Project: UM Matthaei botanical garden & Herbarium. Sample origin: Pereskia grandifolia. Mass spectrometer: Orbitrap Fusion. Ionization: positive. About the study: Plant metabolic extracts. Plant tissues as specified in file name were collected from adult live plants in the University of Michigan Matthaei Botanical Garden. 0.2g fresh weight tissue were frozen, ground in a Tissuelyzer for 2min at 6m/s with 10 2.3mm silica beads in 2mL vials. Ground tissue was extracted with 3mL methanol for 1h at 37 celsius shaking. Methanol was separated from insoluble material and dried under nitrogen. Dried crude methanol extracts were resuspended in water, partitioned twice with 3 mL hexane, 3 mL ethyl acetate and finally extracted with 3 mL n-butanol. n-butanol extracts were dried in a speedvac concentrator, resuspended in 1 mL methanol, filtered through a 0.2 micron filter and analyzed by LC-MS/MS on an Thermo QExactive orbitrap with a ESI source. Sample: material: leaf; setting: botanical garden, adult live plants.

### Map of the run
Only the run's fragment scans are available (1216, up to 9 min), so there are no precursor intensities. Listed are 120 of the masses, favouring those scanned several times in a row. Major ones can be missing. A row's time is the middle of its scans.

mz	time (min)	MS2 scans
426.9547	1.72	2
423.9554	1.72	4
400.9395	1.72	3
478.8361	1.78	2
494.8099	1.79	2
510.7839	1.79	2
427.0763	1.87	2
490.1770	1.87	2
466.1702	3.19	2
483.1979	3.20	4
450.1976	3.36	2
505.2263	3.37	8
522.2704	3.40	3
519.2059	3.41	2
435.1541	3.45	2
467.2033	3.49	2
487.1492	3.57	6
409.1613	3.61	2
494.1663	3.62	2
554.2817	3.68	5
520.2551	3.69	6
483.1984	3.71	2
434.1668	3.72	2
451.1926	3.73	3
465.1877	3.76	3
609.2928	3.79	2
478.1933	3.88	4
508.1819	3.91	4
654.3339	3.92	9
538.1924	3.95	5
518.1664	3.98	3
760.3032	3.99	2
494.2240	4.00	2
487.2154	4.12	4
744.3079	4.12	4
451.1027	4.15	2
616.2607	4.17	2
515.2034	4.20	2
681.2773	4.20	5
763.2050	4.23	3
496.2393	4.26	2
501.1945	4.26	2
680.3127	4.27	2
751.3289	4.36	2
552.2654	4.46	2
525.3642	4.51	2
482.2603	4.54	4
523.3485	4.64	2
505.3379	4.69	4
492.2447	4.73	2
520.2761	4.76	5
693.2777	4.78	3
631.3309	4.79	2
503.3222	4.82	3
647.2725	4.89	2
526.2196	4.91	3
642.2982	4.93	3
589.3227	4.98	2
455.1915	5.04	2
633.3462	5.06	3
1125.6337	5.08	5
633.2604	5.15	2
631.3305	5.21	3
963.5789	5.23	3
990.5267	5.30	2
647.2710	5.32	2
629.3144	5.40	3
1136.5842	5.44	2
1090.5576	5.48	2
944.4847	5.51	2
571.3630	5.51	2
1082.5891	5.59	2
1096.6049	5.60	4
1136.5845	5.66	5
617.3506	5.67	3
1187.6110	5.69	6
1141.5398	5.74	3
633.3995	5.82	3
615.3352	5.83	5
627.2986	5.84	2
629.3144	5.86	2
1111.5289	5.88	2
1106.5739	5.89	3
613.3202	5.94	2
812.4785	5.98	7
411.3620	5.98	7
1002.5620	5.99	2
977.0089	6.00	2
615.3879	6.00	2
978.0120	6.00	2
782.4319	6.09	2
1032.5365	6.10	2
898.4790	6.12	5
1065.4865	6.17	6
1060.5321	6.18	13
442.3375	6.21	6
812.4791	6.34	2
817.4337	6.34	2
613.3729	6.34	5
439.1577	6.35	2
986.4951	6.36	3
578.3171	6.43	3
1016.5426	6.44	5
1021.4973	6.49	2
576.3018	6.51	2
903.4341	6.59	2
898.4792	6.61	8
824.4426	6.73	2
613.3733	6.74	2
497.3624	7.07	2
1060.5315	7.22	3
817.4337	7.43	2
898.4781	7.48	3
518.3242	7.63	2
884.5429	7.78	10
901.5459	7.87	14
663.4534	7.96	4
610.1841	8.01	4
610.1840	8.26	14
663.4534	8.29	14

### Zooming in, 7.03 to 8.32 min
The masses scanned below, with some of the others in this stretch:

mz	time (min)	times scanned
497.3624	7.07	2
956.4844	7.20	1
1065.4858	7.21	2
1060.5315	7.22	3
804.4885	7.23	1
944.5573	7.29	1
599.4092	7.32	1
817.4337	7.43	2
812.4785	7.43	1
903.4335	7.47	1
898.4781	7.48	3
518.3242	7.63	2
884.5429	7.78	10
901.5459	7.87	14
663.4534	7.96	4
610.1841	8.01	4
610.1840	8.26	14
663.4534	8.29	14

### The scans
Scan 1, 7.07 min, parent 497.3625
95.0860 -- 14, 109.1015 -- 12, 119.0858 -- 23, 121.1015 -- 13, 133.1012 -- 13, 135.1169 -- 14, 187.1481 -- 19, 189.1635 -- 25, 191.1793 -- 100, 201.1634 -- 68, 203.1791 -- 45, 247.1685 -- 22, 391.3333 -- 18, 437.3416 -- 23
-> The ion is C32H49O4+.
Annotated peaks:
  437.3416 C30H45O2+ loss of C2H4O2
  247.1685 C16H23O2+
  203.1791 C15H23+
  201.1634 C15H21+
  191.1793 C14H23+
  189.1635 C14H21+
  187.1481 C14H19+
  135.1169 C10H15+
  133.1012 C10H13+
  121.1015 C9H13+
  119.0858 C9H11+
  109.1015 C8H13+
  95.0860 C7H11+

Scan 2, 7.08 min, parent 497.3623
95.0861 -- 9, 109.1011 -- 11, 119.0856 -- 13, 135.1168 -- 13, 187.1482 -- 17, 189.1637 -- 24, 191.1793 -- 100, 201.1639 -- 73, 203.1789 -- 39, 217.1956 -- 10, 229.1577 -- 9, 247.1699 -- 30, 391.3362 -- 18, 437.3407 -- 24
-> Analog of Oleanolic acid 3-acetate (CC(=O)OC1CCC2(C)C(CCC3(C)C2CC=C2C4CC(C)(C)CCC4(C(=O)O)CCC23C)C1(C)C); mass difference -2.0157, -H2. 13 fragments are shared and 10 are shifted. So [M+H]+ of C32H48O4. Probably two fewer hydrogens (one more ring or double bond); the site is not known. The formula is firmer than the structure.
Annotated peaks:
  437.3407 C30H45O2+ loss of C2H4O2
  391.3362 C29H43+
  247.1699 C16H23O2+
  217.1956 C16H25+
  203.1789 C15H23+
  201.1639 C15H21+
  191.1793 C14H23+
  189.1637 C14H21+
  187.1482 C14H19+
  135.1168 C10H15+
  119.0856 C9H11+
  109.1011 C8H13+
  95.0861 C7H11+

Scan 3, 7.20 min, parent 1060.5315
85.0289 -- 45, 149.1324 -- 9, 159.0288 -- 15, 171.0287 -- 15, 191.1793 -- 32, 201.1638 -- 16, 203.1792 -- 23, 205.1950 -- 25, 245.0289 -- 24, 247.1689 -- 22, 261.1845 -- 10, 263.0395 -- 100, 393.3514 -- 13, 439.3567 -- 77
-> Ion C51H82NO22+, likely [M+NH4]+ of C51H78O22; structure open.
Annotated peaks:
  439.3567 C30H47O2+
  393.3514 C29H45+
  263.0395 C9H11O9+
  261.1845 C17H25O2+
  247.1689 C16H23O2+
  245.0289 C9H9O8+
  205.1950 C15H25+
  203.1792 C15H23+
  201.1638 C15H21+
  191.1793 C14H23+
  171.0287 C7H7O5+
  159.0288 C6H7O5+
  149.1324 C11H17+
  85.0289 C4H5O2+

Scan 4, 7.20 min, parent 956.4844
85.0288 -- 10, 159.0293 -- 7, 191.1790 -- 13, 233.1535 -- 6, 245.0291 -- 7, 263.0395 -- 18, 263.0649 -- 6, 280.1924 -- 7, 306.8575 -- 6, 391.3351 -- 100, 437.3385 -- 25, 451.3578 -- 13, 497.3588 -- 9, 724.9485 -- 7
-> Ion C47H74NO19+, likely [M+NH4]+ of C47H70O19; structure open.
Annotated peaks:
  451.3578 C31H47O2+
  391.3351 C29H43+
  263.0395 C9H11O9+
  245.0291 C9H9O8+
  233.1535 C15H21O2+
  191.1790 C14H23+
  159.0293 C6H7O5+
  85.0288 C4H5O2+

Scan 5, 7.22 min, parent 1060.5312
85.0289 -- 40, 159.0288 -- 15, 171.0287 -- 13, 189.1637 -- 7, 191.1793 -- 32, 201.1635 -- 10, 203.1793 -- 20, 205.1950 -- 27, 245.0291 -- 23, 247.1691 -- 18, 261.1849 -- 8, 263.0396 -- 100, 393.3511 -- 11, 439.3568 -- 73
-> Ion C51H82NO22+, likely [M+NH4]+ of C51H78O22; structure open.
Annotated peaks:
  439.3568 C30H47O2+
  393.3511 C29H45+
  263.0396 C9H11O9+
  261.1849 C17H25O2+
  247.1691 C16H23O2+
  245.0291 C9H9O8+
  205.1950 C15H25+
  203.1793 C15H23+
  201.1635 C15H21+
  191.1793 C14H23+
  189.1637 C14H21+
  171.0287 C7H7O5+
  159.0288 C6H7O5+
  85.0289 C4H5O2+

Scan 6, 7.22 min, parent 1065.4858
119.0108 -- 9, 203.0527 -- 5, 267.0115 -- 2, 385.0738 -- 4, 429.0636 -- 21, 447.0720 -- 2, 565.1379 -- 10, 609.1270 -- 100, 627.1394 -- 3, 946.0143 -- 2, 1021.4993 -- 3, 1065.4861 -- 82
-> Appears at about the same time as scan 3, and together they fit one molecule, C51H78O22, as [M+NH4]+ there and [M+Na]+ here. The ion is then C51H78NaO22+.
Annotated peaks:
  1065.4861 C51H78NaO22+ precursor
  609.1270 C21H30NaO19+
  429.0636 C15H18NaO13+
  203.0527 C6H12NaO6+
  119.0108 C5H4NaO2+

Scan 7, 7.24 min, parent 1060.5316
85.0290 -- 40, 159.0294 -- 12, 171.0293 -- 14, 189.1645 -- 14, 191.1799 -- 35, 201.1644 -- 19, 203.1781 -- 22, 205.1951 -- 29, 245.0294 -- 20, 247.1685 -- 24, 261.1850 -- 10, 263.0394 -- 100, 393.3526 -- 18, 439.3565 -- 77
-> Ion C51H82NO22+, likely [M+NH4]+ of C51H78O22; structure open.
Annotated peaks:
  439.3565 C30H47O2+
  393.3526 C29H45+
  263.0394 C9H11O9+
  261.1850 C17H25O2+
  247.1685 C16H23O2+
  245.0294 C9H9O8+
  205.1951 C15H25+
  201.1644 C15H21+
  191.1799 C14H23+
  189.1645 C14H21+
  171.0293 C7H7O5+
  159.0294 C6H7O5+
  85.0290 C4H5O2+

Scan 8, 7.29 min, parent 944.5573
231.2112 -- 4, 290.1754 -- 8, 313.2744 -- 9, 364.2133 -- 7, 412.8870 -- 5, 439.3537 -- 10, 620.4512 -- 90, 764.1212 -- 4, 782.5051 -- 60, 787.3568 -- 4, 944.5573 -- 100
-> The ion is C48H82NO17+. This scan alone may not settle the call.
Annotated peaks:
  944.5573 C48H82NO17+ precursor
  782.5051 C42H72NO12+
  620.4512 C36H62NO7+
  313.2744 C19H37O3+
  290.1754 C17H24NO3+
  231.2112 C17H27+

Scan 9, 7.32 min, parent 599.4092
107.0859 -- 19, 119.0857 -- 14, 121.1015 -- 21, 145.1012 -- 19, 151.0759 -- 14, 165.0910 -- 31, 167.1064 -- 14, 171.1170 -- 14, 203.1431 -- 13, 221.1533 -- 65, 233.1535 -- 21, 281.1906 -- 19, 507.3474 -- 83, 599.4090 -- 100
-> The ion is C40H55O4+.
Annotated peaks:
  599.4090 C40H55O4+ precursor
  507.3474 C33H47O4+ loss of C7H8
  281.1906 C20H25O+
  233.1535 C15H21O2+
  221.1533 C14H21O2+
  203.1431 C14H19O+
  171.1170 C13H15+
  167.1064 C10H15O2+
  165.0910 C10H13O2+
  151.0759 C9H11O2+
  145.1012 C11H13+
  121.1015 C9H13+
  119.0857 C9H11+
  107.0859 C8H11+

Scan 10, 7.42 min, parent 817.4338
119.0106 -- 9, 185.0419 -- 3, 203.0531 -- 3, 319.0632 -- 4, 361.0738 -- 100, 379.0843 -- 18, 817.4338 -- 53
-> Ion C42H66NaO14+, likely [M+Na]+ of C42H66O14; structure open.
Annotated peaks:
  817.4338 C42H66NaO14+ precursor
  379.0843 C12H20NaO12+
  361.0738 C12H18NaO11+
  119.0106 C5H4NaO2+
Ranked candidates for C42H66O14 [M+Na]+:
  Zingibroside R1, CC1(C)CCC2(C(=O)O)CCC3(C)C(=CCC4C5(C)CCC(OC6OC(C(=O)O)C(O)C(O)C6OC6OC(CO)C(O)C(O)C6O)C(C)(C)C5CCC43C)C2C1 14%
  Calendulaglycoside E, CC1(C)CCC2(C(=O)O)CCC3(C)C(=CCC4C5(C)CCC(OC6OC(C(=O)O)C(OC7OC(CO)C(O)C(O)C7O)C(O)C6O)C(C)(C)C5CCC43C)C2C1 9%
  CC1(C)CCC2(C(=O)O)CCC3(C)C(=CCC4C5(C)CCC(OC6OC(C(=O)O)C(O)C(OC7OC(CO)C(O)C(O)C7O)C6O)C(C)(C)C5CCC43C)C2C1 8%
  something else 69%

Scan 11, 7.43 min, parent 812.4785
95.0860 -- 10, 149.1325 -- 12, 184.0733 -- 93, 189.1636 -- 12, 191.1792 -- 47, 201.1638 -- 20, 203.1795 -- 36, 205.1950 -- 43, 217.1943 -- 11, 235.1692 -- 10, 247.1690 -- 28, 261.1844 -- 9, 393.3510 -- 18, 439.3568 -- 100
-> Comes out with scan 10, and the two masses fit one molecule, C42H66O14, as [M+Na]+ there and [M+NH4]+ here. C42H66O14, [M+NH4]+: Olean-12-en-28-oic acid, 3-[(3-O-beta-D-glucopyranosyl-beta-D-glucopyranuronosyl)oxy]-, (3beta)- or an isomer (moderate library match). CC1(C)CCC2(C(=O)O)CCC3(C)C(=CCC4C5(C)CCC(OC6OC(C(=O)O)C(O)C(OC7OC(CO)C(O)C(O)C7O)C6O)C(C)(C)C5CCC43C)C2C1 Alternative with the same formula: Zingibroside R1 (CC1(C)CCC2(C(=O)O)CCC3(C)C(=CCC4C5(C)CCC(OC6OC(C(=O)O)C(O)C(O)C6OC6OC(CO)C(O)C(O)C6O)C(C)(C)C5CCC43C)C2C1).
Annotated peaks:
  439.3568 C30H47O2+
  393.3510 C29H45+
  261.1844 C17H25O2+
  247.1690 C16H23O2+
  235.1692 C15H23O2+
  217.1943 C16H25+
  205.1950 C15H25+
  203.1795 C15H23+
  201.1638 C15H21+
  191.1792 C14H23+
  189.1636 C14H21+
  149.1325 C11H17+
  95.0860 C7H11+

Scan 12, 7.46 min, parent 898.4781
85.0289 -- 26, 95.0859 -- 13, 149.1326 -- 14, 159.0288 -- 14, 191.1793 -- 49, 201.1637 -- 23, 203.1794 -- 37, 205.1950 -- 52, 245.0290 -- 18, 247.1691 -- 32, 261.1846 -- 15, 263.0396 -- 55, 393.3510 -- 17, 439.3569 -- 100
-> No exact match. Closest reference: Zingibroside R1, CC1(C)CCC2(C(=O)O)CCC3(C)C(=CCC4C5(C)CCC(OC6OC(C(=O)O)C(O)C(O)C6OC6OC(CO)C(O)C(O)C6O)C(C)(C)C5CCC43C)C2C1 ([M+NH4]+ 812.4791), shifted by +86.0004 (+C3H2O3). (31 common, 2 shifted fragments) Formula C45H68O17, [M+NH4]+. The formula is firmer than the structure.
Annotated peaks:
  439.3569 C30H47O2+
  393.3510 C29H45+
  261.1846 C17H25O2+
  247.1691 C16H23O2+
  245.0290 C9H9O8+
  205.1950 C15H25+
  203.1794 C15H23+
  201.1637 C15H21+
  191.1793 C14H23+
  159.0288 C6H7O5+
  149.1326 C11H17+
  95.0859 C7H11+
  85.0289 C4H5O2+

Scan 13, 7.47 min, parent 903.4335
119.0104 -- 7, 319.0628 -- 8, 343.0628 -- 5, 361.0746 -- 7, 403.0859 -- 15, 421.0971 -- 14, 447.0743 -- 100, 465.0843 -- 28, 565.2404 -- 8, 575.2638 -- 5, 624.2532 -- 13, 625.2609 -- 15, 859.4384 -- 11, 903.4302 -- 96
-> Comes out with scan 12, and the two masses fit one molecule, C45H68O17, as [M+NH4]+ there and [M+Na]+ here. The ion is then C45H68NaO17+.
Annotated peaks:
  903.4302 C45H68NaO17+ precursor
  625.2609 C32H42NaO11+
  624.2532 C32H41NaO11+•
  565.2404 C30H38NaO9+
  465.0843 C15H22NaO15+
  447.0743 C15H20NaO14+
  421.0971 C16H21O13+
  403.0859 C16H19O12+
  361.0746 C12H18NaO11+
  343.0628 C12H16NaO10+
  319.0628 C10H16NaO10+
  119.0104 C5H4NaO2+

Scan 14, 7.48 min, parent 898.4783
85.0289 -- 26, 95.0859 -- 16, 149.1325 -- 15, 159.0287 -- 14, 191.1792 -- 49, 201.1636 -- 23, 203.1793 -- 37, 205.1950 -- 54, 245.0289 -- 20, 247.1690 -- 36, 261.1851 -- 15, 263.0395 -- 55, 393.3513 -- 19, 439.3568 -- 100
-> Ion C45H72NO17+, likely [M+NH4]+ of C45H68O17; structure open. Class: Prenol lipids.
Annotated peaks:
  439.3568 C30H47O2+
  393.3513 C29H45+
  263.0395 C9H11O9+
  261.1851 C17H25O2+
  247.1690 C16H23O2+
  245.0289 C9H9O8+
  205.1950 C15H25+
  203.1793 C15H23+
  201.1636 C15H21+
  191.1792 C14H23+
  159.0287 C6H7O5+
  149.1325 C11H17+
  95.0859 C7H11+
  85.0289 C4H5O2+

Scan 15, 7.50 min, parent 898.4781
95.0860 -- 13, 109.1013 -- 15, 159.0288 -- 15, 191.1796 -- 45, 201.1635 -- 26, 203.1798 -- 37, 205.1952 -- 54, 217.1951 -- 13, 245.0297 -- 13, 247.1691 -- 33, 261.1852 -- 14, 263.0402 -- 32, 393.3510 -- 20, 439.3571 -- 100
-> Ion C45H72NO17+, likely [M+NH4]+ of C45H68O17; structure open.
Annotated peaks:
  439.3571 C30H47O2+
  393.3510 C29H45+
  263.0402 C9H11O9+
  261.1852 C17H25O2+
  247.1691 C16H23O2+
  245.0297 C9H9O8+
  217.1951 C16H25+
  205.1952 C15H25+
  203.1798 C15H23+
  201.1635 C15H21+
  191.1796 C14H23+
  159.0288 C6H7O5+
  109.1013 C8H13+
  95.0860 C7H11+

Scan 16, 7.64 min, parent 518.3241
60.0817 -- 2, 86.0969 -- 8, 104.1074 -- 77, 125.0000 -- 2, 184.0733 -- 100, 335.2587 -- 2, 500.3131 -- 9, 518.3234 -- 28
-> Fragments are those of a lysophosphatidylcholine. Mass fits LPC 18:3, C26H48NO7P, as [M+H]+.
Annotated peaks:
  518.3234 C26H49NO7P+ precursor
  500.3131 C26H47NO6P+ loss of H2O
  184.0733 C5H15NO4P+
  104.1074 C5H14NO+
  86.0969 C5H12N+

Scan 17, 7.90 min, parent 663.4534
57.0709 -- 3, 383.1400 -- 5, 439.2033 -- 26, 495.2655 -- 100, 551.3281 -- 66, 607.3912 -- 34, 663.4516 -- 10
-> Neutral formula C42H63O4P ([M+H]+); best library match Tris(2,4-di-tert-butylphenyl)phosphate, SMILES CC(C)(C)c1ccc(OP(=O)(Oc2ccc(C(C)(C)C)cc2C(C)(C)C)Oc2ccc(C(C)(C)C)cc2C(C)(C)C)c(C(C)(C)C)c1.
Annotated peaks:
  663.4516 C42H64O4P+ precursor
  607.3912 C38H56O4P+ loss of C4H8
  551.3281 C34H48O4P+
  495.2655 C30H40O4P+
  439.2033 C26H32O4P+
  383.1400 C22H24O4P+

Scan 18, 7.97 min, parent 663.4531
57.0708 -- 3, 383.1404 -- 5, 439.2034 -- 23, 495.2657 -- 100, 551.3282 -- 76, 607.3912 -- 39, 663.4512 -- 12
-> Level 2: Tris(2,4-di-tert-butylphenyl)phosphate | C42H63O4P | [M+H]+ | c1(C(C)(C)C)ccc(OP(=O)(Oc2ccc(C(C)(C)C)cc2C(C)(C)C)Oc2ccc(C(C)(C)C)cc2C(C)(C)C)c(C(C)(C)C)c1.
Annotated peaks:
  663.4512 C42H64O4P+ precursor
  607.3912 C38H56O4P+ loss of C4H8
  551.3282 C34H48O4P+
  495.2657 C30H40O4P+
  439.2034 C26H32O4P+
  383.1404 C22H24O4P+

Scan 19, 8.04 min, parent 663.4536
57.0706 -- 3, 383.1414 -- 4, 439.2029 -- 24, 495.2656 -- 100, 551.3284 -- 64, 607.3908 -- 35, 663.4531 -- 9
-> Neutral formula C42H63O4P ([M+H]+); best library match Tris(2,4-di-tert-butylphenyl)phosphate, SMILES CC(C)(C)c1ccc(OP(=O)(Oc2ccc(C(C)(C)C)cc2C(C)(C)C)Oc2ccc(C(C)(C)C)cc2C(C)(C)C)c(C(C)(C)C)c1.
Annotated peaks:
  663.4531 C42H64O4P+ precursor
  607.3908 C38H56O4P+ loss of C4H8
  551.3284 C34H48O4P+
  495.2656 C30H40O4P+
  439.2029 C26H32O4P+
  383.1414 C22H24O4P+

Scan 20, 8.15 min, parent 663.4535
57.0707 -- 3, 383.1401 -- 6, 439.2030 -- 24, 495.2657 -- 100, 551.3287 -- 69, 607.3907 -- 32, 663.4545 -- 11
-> Neutral formula C42H63O4P ([M+H]+); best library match Tris(2,4-di-tert-butylphenyl)phosphate, SMILES CC(C)(C)c1ccc(OP(=O)(Oc2ccc(C(C)(C)C)cc2C(C)(C)C)Oc2ccc(C(C)(C)C)cc2C(C)(C)C)c(C(C)(C)C)c1. No standard was run, so an isomer is possible.
Annotated peaks:
  663.4545 C42H64O4P+ precursor
  607.3907 C38H56O4P+ loss of C4H8
  551.3287 C34H48O4P+
  495.2657 C30H40O4P+
  439.2030 C26H32O4P+
  383.1401 C22H24O4P+

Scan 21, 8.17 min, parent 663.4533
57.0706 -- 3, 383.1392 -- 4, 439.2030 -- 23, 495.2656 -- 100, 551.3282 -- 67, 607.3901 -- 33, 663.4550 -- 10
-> Putatively Tris(2,4-di-tert-butylphenyl)phosphate (C42H63O4P, [M+H]+): CC(C)(C)c1ccc(OP(=O)(Oc2ccc(C(C)(C)C)cc2C(C)(C)C)Oc2ccc(C(C)(C)C)cc2C(C)(C)C)c(C(C)(C)C)c1.
Annotated peaks:
  663.4550 C42H64O4P+ precursor
  607.3901 C38H56O4P+ loss of C4H8
  551.3282 C34H48O4P+
  495.2656 C30H40O4P+
  439.2030 C26H32O4P+

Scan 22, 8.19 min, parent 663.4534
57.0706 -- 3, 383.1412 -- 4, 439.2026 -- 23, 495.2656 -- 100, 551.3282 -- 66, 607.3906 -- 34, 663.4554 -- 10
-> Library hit: Tris(2,4-di-tert-butylphenyl)phosphate; C42H63O4P; [M+H]+; CC(C)(C)c1ccc(OP(=O)(Oc2ccc(C(C)(C)C)cc2C(C)(C)C)Oc2ccc(C(C)(C)C)cc2C(C)(C)C)c(C(C)(C)C)c1. Regioisomers cannot be ruled out by MS2.
Annotated peaks:
  663.4554 C42H64O4P+ precursor
  607.3906 C38H56O4P+ loss of C4H8
  551.3282 C34H48O4P+
  495.2656 C30H40O4P+
  439.2026 C26H32O4P+
  383.1412 C22H24O4P+

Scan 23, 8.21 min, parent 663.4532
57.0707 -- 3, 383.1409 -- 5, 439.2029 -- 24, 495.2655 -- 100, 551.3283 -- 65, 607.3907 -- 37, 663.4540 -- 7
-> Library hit: Tris(2,4-di-tert-butylphenyl)phosphate; C42H63O4P; [M+H]+; CC(C)(C)c1ccc(OP(=O)(Oc2ccc(C(C)(C)C)cc2C(C)(C)C)Oc2ccc(C(C)(C)C)cc2C(C)(C)C)c(C(C)(C)C)c1.
Annotated peaks:
  663.4540 C42H64O4P+ precursor
  607.3907 C38H56O4P+ loss of C4H8
  551.3283 C34H48O4P+
  495.2655 C30H40O4P+
  439.2029 C26H32O4P+
  383.1409 C22H24O4P+

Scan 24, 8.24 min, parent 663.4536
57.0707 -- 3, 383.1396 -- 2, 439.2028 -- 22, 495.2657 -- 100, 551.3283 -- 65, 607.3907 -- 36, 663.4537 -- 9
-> Putatively Tris(2,4-di-tert-butylphenyl)phosphate (C42H63O4P, [M+H]+): c1cc(OP(=O)(Oc2ccc(C(C)(C)C)cc2C(C)(C)C)Oc2ccc(C(C)(C)C)cc2C(C)(C)C)c(C(C)(C)C)cc1C(C)(C)C.
Annotated peaks:
  663.4537 C42H64O4P+ precursor
  607.3907 C38H56O4P+ loss of C4H8
  551.3283 C34H48O4P+
  495.2657 C30H40O4P+
  439.2028 C26H32O4P+
  383.1396 C22H24O4P+

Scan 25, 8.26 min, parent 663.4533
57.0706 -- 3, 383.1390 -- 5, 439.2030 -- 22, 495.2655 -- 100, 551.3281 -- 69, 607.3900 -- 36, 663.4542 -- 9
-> [M+H]+, C42H63O4P, CC(C)(C)c1ccc(OP(=O)(Oc2ccc(C(C)(C)C)cc2C(C)(C)C)Oc2ccc(C(C)(C)C)cc2C(C)(C)C)c(C(C)(C)C)c1, Tris(2,4-di-tert-butylphenyl)phosphate [level 2].
Annotated peaks:
  663.4542 C42H64O4P+ precursor
  607.3900 C38H56O4P+ loss of C4H8
  551.3281 C34H48O4P+
  495.2655 C30H40O4P+
  439.2030 C26H32O4P+

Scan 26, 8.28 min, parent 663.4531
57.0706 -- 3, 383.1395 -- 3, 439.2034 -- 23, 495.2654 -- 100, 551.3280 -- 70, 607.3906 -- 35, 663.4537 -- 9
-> Tris(2,4-di-tert-butylphenyl)phosphate, C42H63O4P, [M+H]+, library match (level 2). SMILES CC(C)(C)c1ccc(OP(=O)(Oc2ccc(C(C)(C)C)cc2C(C)(C)C)Oc2ccc(C(C)(C)C)cc2C(C)(C)C)c(C(C)(C)C)c1 No standard was run, so an isomer is possible.
Annotated peaks:
  663.4537 C42H64O4P+ precursor
  607.3906 C38H56O4P+ loss of C4H8
  551.3280 C34H48O4P+
  495.2654 C30H40O4P+
  439.2034 C26H32O4P+

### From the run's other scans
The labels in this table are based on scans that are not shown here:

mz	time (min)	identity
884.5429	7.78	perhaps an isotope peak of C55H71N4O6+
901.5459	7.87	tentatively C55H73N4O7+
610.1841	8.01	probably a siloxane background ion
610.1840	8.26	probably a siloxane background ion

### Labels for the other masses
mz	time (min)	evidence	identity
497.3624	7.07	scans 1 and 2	probably C32H48O4 [M+H]+
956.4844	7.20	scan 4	probably C47H70O19 [M+NH4]+
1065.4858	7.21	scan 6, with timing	probably [M+Na]+ of the molecule that gives 1060.5315 (C51H78O22)
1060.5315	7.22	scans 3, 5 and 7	probably C51H78O22 [M+NH4]+
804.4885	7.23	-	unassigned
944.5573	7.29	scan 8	probably C48H82NO17+
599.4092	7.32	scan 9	C40H55O4+
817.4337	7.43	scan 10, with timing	probably [M+Na]+ of the molecule that gives 812.4785 (C42H66O14)
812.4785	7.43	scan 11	tentatively Olean-12-en-28-oic acid, 3-[(3-O-beta-D-glucopyranosyl-beta-D-glucopyranuronosyl)oxy]-, (3beta)- or an isomer, C42H66O14 [M+NH4]+
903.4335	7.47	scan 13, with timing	probably [M+Na]+ of the molecule that gives 898.4781 (C45H68O17)
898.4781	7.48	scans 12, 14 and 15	probably C45H68O17 [M+NH4]+
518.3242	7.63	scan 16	LPC 18:3, C26H48NO7P [M+H]+
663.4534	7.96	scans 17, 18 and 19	putatively Tris(2,4-di-tert-butylphenyl)phosphate, C42H63O4P [M+H]+, usually a lab contaminant
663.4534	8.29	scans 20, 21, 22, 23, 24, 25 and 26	putatively Tris(2,4-di-tert-butylphenyl)phosphate, C42H63O4P [M+H]+, usually a lab contaminant

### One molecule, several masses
- At 7.22 min, 2 masses probably come from one molecule, C51H78O22: 1060.5315 [M+NH4]+ and 1065.4858 [M+Na]+.
- At 7.43 min, 2 masses probably come from one molecule, tentatively Olean-12-en-28-oic acid, 3-[(3-O-beta-D-glucopyranosyl-beta-D-glucopyranuronosyl)oxy]-, (3beta)- or an isomer (C42H66O14): 812.4785 [M+NH4]+ and 817.4337 [M+Na]+.
- At 7.48 min, 2 masses probably come from one molecule, C45H68O17: 898.4781 [M+NH4]+ and 903.4335 [M+Na]+.